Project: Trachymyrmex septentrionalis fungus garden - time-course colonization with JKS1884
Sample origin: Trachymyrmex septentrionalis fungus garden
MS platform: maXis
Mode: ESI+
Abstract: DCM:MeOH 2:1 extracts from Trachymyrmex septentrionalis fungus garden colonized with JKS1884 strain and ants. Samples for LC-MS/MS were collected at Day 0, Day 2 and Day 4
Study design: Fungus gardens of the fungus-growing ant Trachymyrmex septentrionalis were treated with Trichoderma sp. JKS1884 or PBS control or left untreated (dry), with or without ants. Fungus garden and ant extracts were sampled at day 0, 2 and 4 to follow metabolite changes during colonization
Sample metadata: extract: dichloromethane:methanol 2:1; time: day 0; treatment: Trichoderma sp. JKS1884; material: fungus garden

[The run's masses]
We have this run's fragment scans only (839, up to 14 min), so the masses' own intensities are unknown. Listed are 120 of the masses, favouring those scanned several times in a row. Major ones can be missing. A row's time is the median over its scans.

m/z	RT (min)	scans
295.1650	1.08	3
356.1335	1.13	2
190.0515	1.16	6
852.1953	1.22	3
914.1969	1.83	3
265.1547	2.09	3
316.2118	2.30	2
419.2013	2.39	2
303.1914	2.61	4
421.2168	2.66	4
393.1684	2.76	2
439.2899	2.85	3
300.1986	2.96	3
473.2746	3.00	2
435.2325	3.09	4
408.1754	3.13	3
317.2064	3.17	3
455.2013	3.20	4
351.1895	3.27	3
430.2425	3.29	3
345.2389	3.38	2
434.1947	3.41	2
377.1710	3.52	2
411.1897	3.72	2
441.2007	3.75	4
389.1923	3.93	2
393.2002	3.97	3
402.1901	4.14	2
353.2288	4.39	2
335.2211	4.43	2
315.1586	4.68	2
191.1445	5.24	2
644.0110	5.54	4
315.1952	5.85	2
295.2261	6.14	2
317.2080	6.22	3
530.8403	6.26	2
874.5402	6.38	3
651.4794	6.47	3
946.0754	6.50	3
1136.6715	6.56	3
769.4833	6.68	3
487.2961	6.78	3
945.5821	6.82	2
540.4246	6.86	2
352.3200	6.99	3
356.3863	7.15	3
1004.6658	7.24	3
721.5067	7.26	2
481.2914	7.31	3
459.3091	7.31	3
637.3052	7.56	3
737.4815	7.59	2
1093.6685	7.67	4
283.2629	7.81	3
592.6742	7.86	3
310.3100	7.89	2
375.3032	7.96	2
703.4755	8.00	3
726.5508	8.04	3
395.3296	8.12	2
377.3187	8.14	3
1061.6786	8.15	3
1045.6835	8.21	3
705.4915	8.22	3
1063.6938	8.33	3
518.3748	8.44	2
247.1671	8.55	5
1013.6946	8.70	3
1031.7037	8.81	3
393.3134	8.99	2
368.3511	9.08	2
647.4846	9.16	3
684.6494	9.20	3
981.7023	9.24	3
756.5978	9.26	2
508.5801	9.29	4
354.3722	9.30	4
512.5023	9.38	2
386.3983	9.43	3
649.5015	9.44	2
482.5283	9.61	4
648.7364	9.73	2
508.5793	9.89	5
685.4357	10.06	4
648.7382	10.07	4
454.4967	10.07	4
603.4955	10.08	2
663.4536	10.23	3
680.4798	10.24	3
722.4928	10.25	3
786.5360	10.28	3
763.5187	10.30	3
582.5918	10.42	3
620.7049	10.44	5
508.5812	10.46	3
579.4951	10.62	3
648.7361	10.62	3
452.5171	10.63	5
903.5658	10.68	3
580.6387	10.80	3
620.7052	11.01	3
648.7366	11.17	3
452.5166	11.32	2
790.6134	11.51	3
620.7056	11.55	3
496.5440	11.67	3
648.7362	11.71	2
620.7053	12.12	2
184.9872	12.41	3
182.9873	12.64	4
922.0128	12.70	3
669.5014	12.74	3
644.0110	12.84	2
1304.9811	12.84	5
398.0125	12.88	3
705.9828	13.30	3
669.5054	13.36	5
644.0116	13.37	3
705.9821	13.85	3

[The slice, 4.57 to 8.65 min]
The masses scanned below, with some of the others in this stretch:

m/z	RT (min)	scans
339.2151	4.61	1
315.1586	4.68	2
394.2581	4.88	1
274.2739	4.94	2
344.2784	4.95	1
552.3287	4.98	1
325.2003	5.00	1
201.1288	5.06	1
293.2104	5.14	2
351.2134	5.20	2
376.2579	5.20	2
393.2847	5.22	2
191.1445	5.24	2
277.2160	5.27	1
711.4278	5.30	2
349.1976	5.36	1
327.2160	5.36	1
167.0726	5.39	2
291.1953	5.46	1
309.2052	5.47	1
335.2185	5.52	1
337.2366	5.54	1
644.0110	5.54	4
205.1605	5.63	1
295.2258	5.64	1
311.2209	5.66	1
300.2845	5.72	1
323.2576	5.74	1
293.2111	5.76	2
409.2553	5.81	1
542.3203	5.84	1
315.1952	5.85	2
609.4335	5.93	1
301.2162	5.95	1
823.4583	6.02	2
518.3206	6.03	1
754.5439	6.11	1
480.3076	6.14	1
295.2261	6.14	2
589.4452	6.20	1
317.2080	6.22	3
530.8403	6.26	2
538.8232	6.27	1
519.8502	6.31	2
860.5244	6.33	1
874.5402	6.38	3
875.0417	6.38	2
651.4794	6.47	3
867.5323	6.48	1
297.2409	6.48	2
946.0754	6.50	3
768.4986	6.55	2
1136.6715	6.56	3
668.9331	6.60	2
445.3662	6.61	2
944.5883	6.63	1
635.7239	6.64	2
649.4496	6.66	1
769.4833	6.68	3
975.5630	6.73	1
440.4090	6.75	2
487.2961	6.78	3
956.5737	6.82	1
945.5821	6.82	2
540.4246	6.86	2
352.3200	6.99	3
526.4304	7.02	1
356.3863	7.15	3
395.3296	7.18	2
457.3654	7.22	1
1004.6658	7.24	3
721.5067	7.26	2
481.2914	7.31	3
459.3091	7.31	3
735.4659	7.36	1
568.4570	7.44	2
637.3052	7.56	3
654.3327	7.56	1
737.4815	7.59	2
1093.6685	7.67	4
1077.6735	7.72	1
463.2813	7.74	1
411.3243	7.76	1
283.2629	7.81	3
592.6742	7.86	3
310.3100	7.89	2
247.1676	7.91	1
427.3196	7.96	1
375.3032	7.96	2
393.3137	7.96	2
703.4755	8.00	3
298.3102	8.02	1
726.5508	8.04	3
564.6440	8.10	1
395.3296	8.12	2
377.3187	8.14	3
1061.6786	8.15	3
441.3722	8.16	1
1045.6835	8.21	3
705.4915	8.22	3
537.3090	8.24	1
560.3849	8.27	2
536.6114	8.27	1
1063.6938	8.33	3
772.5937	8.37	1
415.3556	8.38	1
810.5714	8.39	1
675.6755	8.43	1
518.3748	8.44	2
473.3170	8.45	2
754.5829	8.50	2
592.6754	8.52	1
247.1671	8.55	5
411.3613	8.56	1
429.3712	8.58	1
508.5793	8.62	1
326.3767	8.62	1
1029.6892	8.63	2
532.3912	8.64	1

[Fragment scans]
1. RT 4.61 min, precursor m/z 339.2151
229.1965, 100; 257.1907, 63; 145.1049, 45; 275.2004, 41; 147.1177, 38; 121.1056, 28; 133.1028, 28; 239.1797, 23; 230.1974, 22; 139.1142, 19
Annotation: C19H31O5+; most likely C19H30O5 as [M+H]+. No structure assigned. Confidence 0.95.
Fragment ions: m/z 133.1028 C10H13+; m/z 147.1177 C11H15+; m/z 229.1965 C17H25+; m/z 239.1797 C18H23+; m/z 257.1907 C18H25O+; m/z 275.2004 C18H27O2+ loss of CH2O2 + H2O

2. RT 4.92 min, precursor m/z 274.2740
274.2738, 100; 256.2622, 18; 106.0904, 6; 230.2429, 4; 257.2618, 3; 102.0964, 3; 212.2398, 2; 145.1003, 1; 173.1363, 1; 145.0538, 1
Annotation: Composition C16H36NO2+; not identified further. A better scan would help confirm this.

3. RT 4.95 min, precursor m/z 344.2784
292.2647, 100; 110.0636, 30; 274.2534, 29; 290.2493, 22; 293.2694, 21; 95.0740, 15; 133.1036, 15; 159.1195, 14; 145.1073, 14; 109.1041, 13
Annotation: Composition C19H38NO4+; not identified further.

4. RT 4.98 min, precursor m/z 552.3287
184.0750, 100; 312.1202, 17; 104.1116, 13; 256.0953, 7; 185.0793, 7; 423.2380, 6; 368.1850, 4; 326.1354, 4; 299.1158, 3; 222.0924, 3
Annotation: Tentatively the lipid LPC 18:2;O2 (C26H50NO9P, [M+H]+). Confidence 0.90.
Fragment ions: m/z 184.0750 C5H15NO4P+; m/z 256.0953 C8H19NO6P+; m/z 312.1202 C11H23NO7P+; m/z 368.1850 C15H31NO7P+

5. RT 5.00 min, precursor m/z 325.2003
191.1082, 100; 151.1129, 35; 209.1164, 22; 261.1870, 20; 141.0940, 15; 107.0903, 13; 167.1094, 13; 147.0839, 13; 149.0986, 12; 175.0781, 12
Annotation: C18H29O5+; most likely C18H28O5 as [M+H]+. No structure assigned. A better scan would help confirm this. Confidence 0.81.
Fragment ions: m/z 151.1129 C10H15O+; m/z 191.1082 C12H15O2+; m/z 261.1870 C17H25O2+ loss of CH2O2 + H2O

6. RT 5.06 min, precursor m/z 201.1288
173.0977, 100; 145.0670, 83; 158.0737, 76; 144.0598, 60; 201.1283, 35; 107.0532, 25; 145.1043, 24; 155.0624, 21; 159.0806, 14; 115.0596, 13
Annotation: Precursor loses C4H8 to 145.0670.

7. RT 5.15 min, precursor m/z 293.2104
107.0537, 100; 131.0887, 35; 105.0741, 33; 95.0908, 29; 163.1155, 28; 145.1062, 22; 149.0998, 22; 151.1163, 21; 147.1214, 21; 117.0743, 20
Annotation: Composition C18H29O3+; not identified further. A better scan would help confirm this. Much of the strong signal is not assigned to this ion.

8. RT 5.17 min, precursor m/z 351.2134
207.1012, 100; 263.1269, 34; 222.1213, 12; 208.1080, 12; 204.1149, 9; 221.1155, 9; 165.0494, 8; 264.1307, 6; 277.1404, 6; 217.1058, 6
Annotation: C18H32NaO5+; most likely C18H32O5 as [M+Na]+. No structure assigned. A better scan would help confirm this. Confidence 0.90.
Fragment ions: m/z 207.1012 C10H16NaO3+; m/z 217.1058 C8H18NaO5+; m/z 221.1155 C11H18NaO3+; m/z 263.1269 C13H20NaO4+ loss of C5H12O

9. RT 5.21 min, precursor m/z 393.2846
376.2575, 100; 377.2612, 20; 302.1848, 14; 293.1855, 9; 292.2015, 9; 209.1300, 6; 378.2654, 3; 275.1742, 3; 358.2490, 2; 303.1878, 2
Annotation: Ion formula probably C21H37N4O3+. Another ion of the same compound would help confirm this.

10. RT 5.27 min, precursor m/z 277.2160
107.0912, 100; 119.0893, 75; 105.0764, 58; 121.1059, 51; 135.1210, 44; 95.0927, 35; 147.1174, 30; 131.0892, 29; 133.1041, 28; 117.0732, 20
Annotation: Ion formula probably C18H29O2+. Much of the strong signal is not assigned to this ion.

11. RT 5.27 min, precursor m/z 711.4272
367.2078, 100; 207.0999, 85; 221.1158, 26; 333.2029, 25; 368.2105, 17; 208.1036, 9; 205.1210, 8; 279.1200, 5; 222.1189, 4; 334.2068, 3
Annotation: Ion formula probably C36H64NaO12+. Confidence 0.63.
Fragment ions: m/z 205.1210 C11H18NaO2+; m/z 207.0999 C10H16NaO3+; m/z 221.1158 C11H18NaO3+; m/z 367.2078 C27H27O+

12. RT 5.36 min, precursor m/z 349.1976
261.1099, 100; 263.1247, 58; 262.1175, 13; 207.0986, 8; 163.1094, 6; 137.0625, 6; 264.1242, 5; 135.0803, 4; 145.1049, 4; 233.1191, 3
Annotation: Ion formula probably C18H30NaO5+. Another ion of the same compound would help confirm this. Confidence 0.76.
Fragment ions: m/z 135.0803 C9H11O+; m/z 163.1094 C9H16NaO+; m/z 261.1099 C13H18NaO4+ loss of C5H12O; m/z 262.1175 C13H19NaO4+•

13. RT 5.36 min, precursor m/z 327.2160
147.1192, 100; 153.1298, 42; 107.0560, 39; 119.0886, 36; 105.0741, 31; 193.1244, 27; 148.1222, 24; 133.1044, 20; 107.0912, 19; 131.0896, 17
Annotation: Ion formula probably C18H31O5+. A better scan would help confirm this. Much of the strong signal is not assigned to this ion.

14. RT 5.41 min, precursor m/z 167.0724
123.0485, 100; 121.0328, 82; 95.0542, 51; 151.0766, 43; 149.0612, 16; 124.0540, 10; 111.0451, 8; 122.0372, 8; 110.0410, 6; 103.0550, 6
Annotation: Low-mass fragments fit 111.0451 C6H7O2+, 103.0550 C8H7+.

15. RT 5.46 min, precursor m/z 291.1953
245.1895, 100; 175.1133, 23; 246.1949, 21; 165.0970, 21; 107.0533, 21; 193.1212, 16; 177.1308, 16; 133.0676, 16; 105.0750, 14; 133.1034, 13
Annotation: Composition C18H27O3+; not identified further. A better scan would help confirm this. Much of the strong signal is not assigned to this ion.

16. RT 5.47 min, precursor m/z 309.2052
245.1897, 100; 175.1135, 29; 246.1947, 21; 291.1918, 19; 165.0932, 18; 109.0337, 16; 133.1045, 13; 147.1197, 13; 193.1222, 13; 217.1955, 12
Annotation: Composition C18H29O4+; not identified further. A better scan would help confirm this. Confidence 0.95.
Fragment ions: m/z 175.1135 C12H15O+; m/z 193.1222 C12H17O2+; m/z 217.1955 C16H25+ loss of C2H4O4; m/z 245.1897 C17H25O+ loss of CH2O2 + H2O
Candidates for C18H28O4 [M+H]+, with the chance of each: 0.17 CC(C)CC1C(=O)OC2OC3(C)CCC4C(C)CCC1C24O3; 0.14 CCCCC1C(=O)OC2OC3(C)CCC4C(C)CCC1C24O3; 0.04 16-B1-PhytoP (LMFA02030004), CCC(O)C=CC1=C(CCCCCCCC(=O)O)C(=O)CC1; 0.65 other

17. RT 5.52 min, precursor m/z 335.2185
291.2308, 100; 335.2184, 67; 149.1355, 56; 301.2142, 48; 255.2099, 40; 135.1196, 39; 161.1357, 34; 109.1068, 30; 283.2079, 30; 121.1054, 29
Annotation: Ion formula probably C18H32NaO4+. A better scan would help confirm this.

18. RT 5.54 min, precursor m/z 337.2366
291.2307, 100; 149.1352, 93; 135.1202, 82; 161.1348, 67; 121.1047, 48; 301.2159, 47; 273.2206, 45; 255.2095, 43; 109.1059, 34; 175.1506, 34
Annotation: Composition C20H33O4+; not identified further. A better scan would help confirm this. Much of the strong signal is not assigned to this ion.

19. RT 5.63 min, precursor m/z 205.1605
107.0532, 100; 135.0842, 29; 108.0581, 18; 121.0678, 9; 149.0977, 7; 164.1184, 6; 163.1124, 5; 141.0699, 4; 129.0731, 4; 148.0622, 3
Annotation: Low-mass fragments fit 149.0977 C10H13O+. Formula candidates: C11H25OS+, score 0.08.

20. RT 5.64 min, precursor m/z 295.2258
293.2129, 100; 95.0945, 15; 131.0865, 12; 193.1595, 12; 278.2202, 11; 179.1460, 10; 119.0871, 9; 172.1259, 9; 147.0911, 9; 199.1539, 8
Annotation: Composition C18H31O3+; not identified further.

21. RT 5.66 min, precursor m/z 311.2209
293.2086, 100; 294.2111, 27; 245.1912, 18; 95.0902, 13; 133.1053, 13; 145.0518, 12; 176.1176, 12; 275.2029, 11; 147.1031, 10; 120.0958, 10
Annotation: C18H31O4+; most likely C18H30O4 as [M+H]+. No structure assigned.

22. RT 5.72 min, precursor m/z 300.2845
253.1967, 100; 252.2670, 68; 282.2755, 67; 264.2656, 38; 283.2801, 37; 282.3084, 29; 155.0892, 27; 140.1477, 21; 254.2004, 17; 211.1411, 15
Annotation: Precursor loses H2O to 282.2755, 2 H2O to 264.2656.

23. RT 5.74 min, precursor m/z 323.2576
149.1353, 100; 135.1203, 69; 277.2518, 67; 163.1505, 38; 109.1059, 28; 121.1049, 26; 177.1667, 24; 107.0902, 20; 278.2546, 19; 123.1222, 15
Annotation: Composition C20H35O3+; not identified further. A better scan would help confirm this. Much of the strong signal is not assigned to this ion.

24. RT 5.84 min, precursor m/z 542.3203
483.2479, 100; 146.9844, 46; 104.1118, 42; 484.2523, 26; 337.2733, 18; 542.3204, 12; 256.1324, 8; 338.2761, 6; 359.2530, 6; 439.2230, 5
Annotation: C26H50NNaO7P+; most likely C26H50NO7P as [M+Na]+. No structure assigned. Confidence 0.96.
Fragment ions: m/z 146.9844 C4H4O4P+; m/z 439.2230 C21H37NaO6P+; m/z 483.2479 C23H41NaO7P+ loss of C3H9N; m/z 542.3204 C26H50NNaO7P+ (precursor)

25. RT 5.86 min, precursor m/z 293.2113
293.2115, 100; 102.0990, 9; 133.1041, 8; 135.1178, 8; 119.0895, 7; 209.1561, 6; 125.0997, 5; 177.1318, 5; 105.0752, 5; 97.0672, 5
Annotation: Ion formula probably C18H29O3+.

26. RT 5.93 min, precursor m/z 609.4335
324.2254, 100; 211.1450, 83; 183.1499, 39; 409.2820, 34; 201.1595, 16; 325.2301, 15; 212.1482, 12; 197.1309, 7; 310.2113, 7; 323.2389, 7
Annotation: C31H57N6O6+; most likely C31H56N6O6 as [M+H]+. No structure assigned. Confidence 0.82.
Fragment ions: m/z 183.1499 C10H19N2O+; m/z 211.1450 C11H19N2O2+; m/z 323.2389 C23H31O+; m/z 324.2254 C12H30N5O5+; m/z 409.2820 C21H37N4O4+
Candidates for C31H56N6O6 [M+H]+, with the chance of each: 0.13 CCC(C)C(NC(=O)C1CCCN1)C(=O)NC(CC(C)C)C(=O)NC(C)(C)C(=O)N1CCCC1C(=O)NC(CO)C(C)C; 0.87 other

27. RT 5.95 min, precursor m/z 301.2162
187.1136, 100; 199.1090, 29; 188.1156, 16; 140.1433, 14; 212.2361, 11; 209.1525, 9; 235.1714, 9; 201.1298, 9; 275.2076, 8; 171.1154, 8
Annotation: Composition C20H29O2+; not identified further. Confidence 0.97. Class: Prenol lipids.
Fragment ions: m/z 187.1136 C13H15O+; m/z 201.1298 C14H17O+; m/z 235.1714 C15H23O2+ loss of C5H6

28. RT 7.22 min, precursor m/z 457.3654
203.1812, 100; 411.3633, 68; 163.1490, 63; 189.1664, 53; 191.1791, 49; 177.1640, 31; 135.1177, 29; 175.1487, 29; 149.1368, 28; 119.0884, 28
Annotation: C30H49O3+; most likely C30H48O3 as [M+H]+. No structure assigned. Confidence 0.91. Class: Prenol lipids.
Fragment ions: m/z 135.1177 C10H15+; m/z 163.1490 C12H19+; m/z 175.1487 C13H19+; m/z 177.1640 C13H21+; m/z 191.1791 C14H23+; m/z 203.1812 C15H23+; m/z 411.3633 C29H47O+ loss of CH2O2

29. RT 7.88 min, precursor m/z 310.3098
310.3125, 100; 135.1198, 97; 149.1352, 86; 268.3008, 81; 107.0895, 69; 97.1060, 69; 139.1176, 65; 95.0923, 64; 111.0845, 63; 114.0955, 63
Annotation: Composition C20H40NO+; not identified further. Much of the strong signal is not assigned to this ion.

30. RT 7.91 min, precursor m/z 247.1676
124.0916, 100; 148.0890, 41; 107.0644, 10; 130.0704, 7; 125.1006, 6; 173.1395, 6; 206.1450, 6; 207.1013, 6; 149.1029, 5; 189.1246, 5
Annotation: Ion formula probably C12H19N6+. A better scan would help confirm this. Much of the strong signal is not assigned to this ion.

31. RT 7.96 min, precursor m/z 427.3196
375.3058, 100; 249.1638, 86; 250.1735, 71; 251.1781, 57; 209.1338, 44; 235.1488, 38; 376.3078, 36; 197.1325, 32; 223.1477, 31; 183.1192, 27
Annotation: Composition C28H43O3+; not identified further. A better scan would help confirm this.

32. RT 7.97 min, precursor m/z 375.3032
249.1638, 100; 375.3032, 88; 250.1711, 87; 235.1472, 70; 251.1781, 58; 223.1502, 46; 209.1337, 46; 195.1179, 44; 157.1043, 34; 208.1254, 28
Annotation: Formula candidates: C20H43N2O2S+, score 0.09.

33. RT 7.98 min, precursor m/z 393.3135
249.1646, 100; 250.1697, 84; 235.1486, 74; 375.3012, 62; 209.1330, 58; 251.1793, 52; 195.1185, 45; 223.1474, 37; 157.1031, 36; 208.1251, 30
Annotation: Ion formula probably C28H41O+. Confidence 0.86.
Fragment ions: m/z 195.1185 C15H15+; m/z 208.1251 C16H16+•; m/z 209.1330 C16H17+; m/z 235.1486 C18H19+; m/z 249.1646 C19H21+; m/z 251.1793 C19H23+

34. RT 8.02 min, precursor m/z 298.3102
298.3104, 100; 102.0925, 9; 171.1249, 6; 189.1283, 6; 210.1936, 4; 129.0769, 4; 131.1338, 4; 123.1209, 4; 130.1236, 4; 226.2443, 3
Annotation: C19H40NO+; most likely C19H39NO as [M+H]+. No structure assigned.

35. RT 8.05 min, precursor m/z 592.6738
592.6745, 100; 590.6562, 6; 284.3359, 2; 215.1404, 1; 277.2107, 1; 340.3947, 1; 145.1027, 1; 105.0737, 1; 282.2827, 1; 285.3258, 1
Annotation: Composition C41H86N+; not identified further. A better scan would help confirm this.

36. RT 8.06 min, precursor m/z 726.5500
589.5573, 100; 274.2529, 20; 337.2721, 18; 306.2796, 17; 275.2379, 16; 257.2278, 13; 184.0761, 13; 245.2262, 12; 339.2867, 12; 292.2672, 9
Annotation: Probably HexCer 35:3;O3, C41H75NO9, as [M+H]+. Confidence 0.82.
Fragment ions: m/z 184.0761 C12H10NO+; m/z 245.2262 C18H29+; m/z 257.2278 C19H29+; m/z 274.2529 C19H32N+; m/z 275.2379 C19H31O+; m/z 306.2796 C20H36NO+; m/z 589.5573 C39H73O3+

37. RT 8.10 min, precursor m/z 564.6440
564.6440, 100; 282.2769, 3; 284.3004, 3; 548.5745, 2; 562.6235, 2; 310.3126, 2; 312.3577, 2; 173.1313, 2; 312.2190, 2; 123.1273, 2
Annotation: Ion formula probably C39H82N+.

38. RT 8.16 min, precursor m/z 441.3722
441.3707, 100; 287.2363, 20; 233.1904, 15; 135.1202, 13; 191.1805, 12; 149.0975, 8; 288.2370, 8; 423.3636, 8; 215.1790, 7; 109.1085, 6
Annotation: Precursor loses H2O to 423.3636. Low-mass fragments fit 149.0975 C10H13O+.

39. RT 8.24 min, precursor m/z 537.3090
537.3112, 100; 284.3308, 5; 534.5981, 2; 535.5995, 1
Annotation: Ion formula probably C31H47NaO4P+. Another ion of the same compound would help confirm this.

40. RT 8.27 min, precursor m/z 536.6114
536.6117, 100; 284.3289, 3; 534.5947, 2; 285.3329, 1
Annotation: Composition C37H78N+; not identified further. A better scan would help confirm this.

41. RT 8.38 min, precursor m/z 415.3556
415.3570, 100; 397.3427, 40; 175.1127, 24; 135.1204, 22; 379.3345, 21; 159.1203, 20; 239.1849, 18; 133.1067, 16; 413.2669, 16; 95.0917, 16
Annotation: Composition C28H47O2+; not identified further. A better scan would help confirm this.

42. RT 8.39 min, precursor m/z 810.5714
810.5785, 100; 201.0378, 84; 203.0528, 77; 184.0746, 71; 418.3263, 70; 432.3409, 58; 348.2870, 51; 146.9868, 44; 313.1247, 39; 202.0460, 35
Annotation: Unassigned.

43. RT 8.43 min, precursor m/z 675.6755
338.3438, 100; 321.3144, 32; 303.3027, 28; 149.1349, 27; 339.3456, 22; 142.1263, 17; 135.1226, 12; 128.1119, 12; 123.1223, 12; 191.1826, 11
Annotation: Ion formula probably C44H87N2O2+. Another ion of the same compound would help confirm this.

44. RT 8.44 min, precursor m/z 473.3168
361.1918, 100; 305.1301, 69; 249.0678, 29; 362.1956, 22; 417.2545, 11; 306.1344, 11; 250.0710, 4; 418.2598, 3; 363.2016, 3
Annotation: Formula candidates: C31H41N2O2+, score 0.10.

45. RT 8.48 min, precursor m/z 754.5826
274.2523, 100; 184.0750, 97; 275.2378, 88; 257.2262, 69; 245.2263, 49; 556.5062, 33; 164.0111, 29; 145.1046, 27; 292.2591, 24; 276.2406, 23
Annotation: Unknown.

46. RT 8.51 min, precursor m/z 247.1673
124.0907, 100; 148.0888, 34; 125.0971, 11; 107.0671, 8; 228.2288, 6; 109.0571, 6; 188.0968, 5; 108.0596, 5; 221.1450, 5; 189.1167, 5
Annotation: Ion formula probably C12H19N6+. A better scan would help confirm this. Much of the strong signal is not assigned to this ion.

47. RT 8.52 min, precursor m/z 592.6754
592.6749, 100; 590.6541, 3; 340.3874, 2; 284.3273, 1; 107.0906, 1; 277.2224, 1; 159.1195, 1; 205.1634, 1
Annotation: Composition C41H86N+; not identified further. A better scan would help confirm this.

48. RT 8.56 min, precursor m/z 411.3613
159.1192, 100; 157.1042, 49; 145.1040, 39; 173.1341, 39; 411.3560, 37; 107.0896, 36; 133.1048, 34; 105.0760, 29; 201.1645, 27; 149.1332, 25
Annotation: Composition C29H47O+; not identified further. A better scan would help confirm this. Much of the strong signal is not assigned to this ion.

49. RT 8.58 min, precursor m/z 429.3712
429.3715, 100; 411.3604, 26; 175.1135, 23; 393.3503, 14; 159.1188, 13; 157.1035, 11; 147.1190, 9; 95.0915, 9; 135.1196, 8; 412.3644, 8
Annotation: Not annotated.

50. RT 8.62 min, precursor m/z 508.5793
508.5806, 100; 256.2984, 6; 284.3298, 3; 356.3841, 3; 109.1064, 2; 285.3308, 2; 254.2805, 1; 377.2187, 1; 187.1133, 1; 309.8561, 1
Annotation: Ion formula probably C35H74N+.

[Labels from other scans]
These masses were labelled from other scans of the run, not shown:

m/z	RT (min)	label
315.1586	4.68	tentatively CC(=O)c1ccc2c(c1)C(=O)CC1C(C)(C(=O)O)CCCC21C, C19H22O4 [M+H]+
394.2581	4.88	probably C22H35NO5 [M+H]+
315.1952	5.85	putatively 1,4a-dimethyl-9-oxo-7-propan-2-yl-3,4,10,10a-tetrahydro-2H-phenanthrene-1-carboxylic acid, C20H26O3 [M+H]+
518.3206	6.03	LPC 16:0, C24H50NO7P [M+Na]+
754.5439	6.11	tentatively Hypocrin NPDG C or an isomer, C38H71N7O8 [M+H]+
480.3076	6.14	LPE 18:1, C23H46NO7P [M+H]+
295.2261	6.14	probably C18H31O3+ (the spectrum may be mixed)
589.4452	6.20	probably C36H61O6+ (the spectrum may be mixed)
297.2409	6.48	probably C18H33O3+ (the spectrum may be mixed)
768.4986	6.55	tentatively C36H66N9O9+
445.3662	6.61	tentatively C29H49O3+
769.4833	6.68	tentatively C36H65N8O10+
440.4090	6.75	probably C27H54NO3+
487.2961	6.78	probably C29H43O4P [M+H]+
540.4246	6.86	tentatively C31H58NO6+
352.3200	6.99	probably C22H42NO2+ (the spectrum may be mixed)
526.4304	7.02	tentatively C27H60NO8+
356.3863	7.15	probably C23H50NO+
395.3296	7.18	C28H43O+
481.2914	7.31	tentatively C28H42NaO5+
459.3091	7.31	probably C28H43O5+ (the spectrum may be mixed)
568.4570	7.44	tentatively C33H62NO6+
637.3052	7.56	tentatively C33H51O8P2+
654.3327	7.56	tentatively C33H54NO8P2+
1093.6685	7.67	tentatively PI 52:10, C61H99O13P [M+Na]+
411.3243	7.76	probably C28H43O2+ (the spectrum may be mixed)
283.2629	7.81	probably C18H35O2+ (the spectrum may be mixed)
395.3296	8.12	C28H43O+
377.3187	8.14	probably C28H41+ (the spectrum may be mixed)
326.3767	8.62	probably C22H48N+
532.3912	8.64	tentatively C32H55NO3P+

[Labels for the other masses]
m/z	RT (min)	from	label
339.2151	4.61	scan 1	probably C19H30O5 [M+H]+
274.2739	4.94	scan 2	probably C16H36NO2+
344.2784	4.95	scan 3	probably C19H38NO4+
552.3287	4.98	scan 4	tentatively LPC 18:2;O2, C26H50NO9P [M+H]+
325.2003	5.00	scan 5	probably C18H28O5 [M+H]+
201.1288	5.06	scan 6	unassigned
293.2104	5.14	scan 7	probably C18H29O3+ (the spectrum may be mixed)
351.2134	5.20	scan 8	probably C18H32O5 [M+Na]+
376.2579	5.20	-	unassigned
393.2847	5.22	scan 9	tentatively C21H37N4O3+
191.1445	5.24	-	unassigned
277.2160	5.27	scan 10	tentatively C18H29O2+ (the spectrum may be mixed)
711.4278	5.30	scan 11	tentatively C36H64NaO12+
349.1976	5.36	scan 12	tentatively C18H30NaO5+
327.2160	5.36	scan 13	tentatively C18H31O5+ (the spectrum may be mixed)
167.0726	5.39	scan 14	unassigned
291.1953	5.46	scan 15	probably C18H27O3+ (the spectrum may be mixed)
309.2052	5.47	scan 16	probably C18H29O4+
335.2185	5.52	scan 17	tentatively C18H32NaO4+
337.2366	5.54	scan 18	probably C20H33O4+ (the spectrum may be mixed)
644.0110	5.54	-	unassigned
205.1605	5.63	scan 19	unassigned
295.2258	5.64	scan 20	probably C18H31O3+
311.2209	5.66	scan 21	probably C18H30O4 [M+H]+
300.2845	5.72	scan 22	unassigned
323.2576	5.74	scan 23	probably C20H35O3+ (the spectrum may be mixed)
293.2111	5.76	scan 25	tentatively C18H29O3+
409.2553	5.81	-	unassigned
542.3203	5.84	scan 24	probably C26H50NO7P [M+Na]+
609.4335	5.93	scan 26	probably C31H56N6O6 [M+H]+
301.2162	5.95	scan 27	C20H29O2+
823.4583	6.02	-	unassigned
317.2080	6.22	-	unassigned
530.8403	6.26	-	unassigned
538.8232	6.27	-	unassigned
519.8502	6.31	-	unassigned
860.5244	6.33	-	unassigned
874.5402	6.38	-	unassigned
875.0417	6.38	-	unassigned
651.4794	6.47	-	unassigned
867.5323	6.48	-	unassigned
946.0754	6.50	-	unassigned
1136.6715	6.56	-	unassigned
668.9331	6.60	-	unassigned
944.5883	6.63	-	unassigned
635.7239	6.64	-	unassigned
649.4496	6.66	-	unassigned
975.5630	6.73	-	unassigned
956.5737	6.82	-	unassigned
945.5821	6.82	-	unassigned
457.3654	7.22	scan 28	probably C30H48O3 [M+H]+
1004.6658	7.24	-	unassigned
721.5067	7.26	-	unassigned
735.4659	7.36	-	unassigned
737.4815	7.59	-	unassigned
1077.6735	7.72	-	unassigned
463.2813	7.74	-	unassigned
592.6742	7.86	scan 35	probably C41H86N+
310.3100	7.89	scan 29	probably C20H40NO+ (the spectrum may be mixed)
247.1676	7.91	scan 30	tentatively C12H19N6+ (the spectrum may be mixed)
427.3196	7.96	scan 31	probably C28H43O3+
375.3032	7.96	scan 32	unassigned
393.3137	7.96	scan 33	tentatively C28H41O+
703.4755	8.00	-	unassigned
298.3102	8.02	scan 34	probably C19H39NO [M+H]+
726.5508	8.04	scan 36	likely HexCer 35:3;O3, C41H75NO9 [M+H]+
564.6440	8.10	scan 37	tentatively C39H82N+
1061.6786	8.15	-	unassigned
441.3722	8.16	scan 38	unassigned
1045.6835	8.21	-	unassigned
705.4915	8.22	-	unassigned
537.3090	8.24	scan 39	tentatively C31H47NaO4P+
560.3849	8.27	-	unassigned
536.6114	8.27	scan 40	probably C37H78N+
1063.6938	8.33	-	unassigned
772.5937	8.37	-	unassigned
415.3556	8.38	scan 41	probably C28H47O2+
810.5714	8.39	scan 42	unassigned
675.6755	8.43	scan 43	tentatively C44H87N2O2+
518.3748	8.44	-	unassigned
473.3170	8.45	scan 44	unassigned
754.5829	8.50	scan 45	unassigned
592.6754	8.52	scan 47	probably C41H86N+
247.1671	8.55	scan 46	tentatively C12H19N6+ (the spectrum may be mixed)
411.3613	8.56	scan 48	probably C29H47O+ (the spectrum may be mixed)
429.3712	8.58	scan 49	unassigned
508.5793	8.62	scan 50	tentatively C35H74N+
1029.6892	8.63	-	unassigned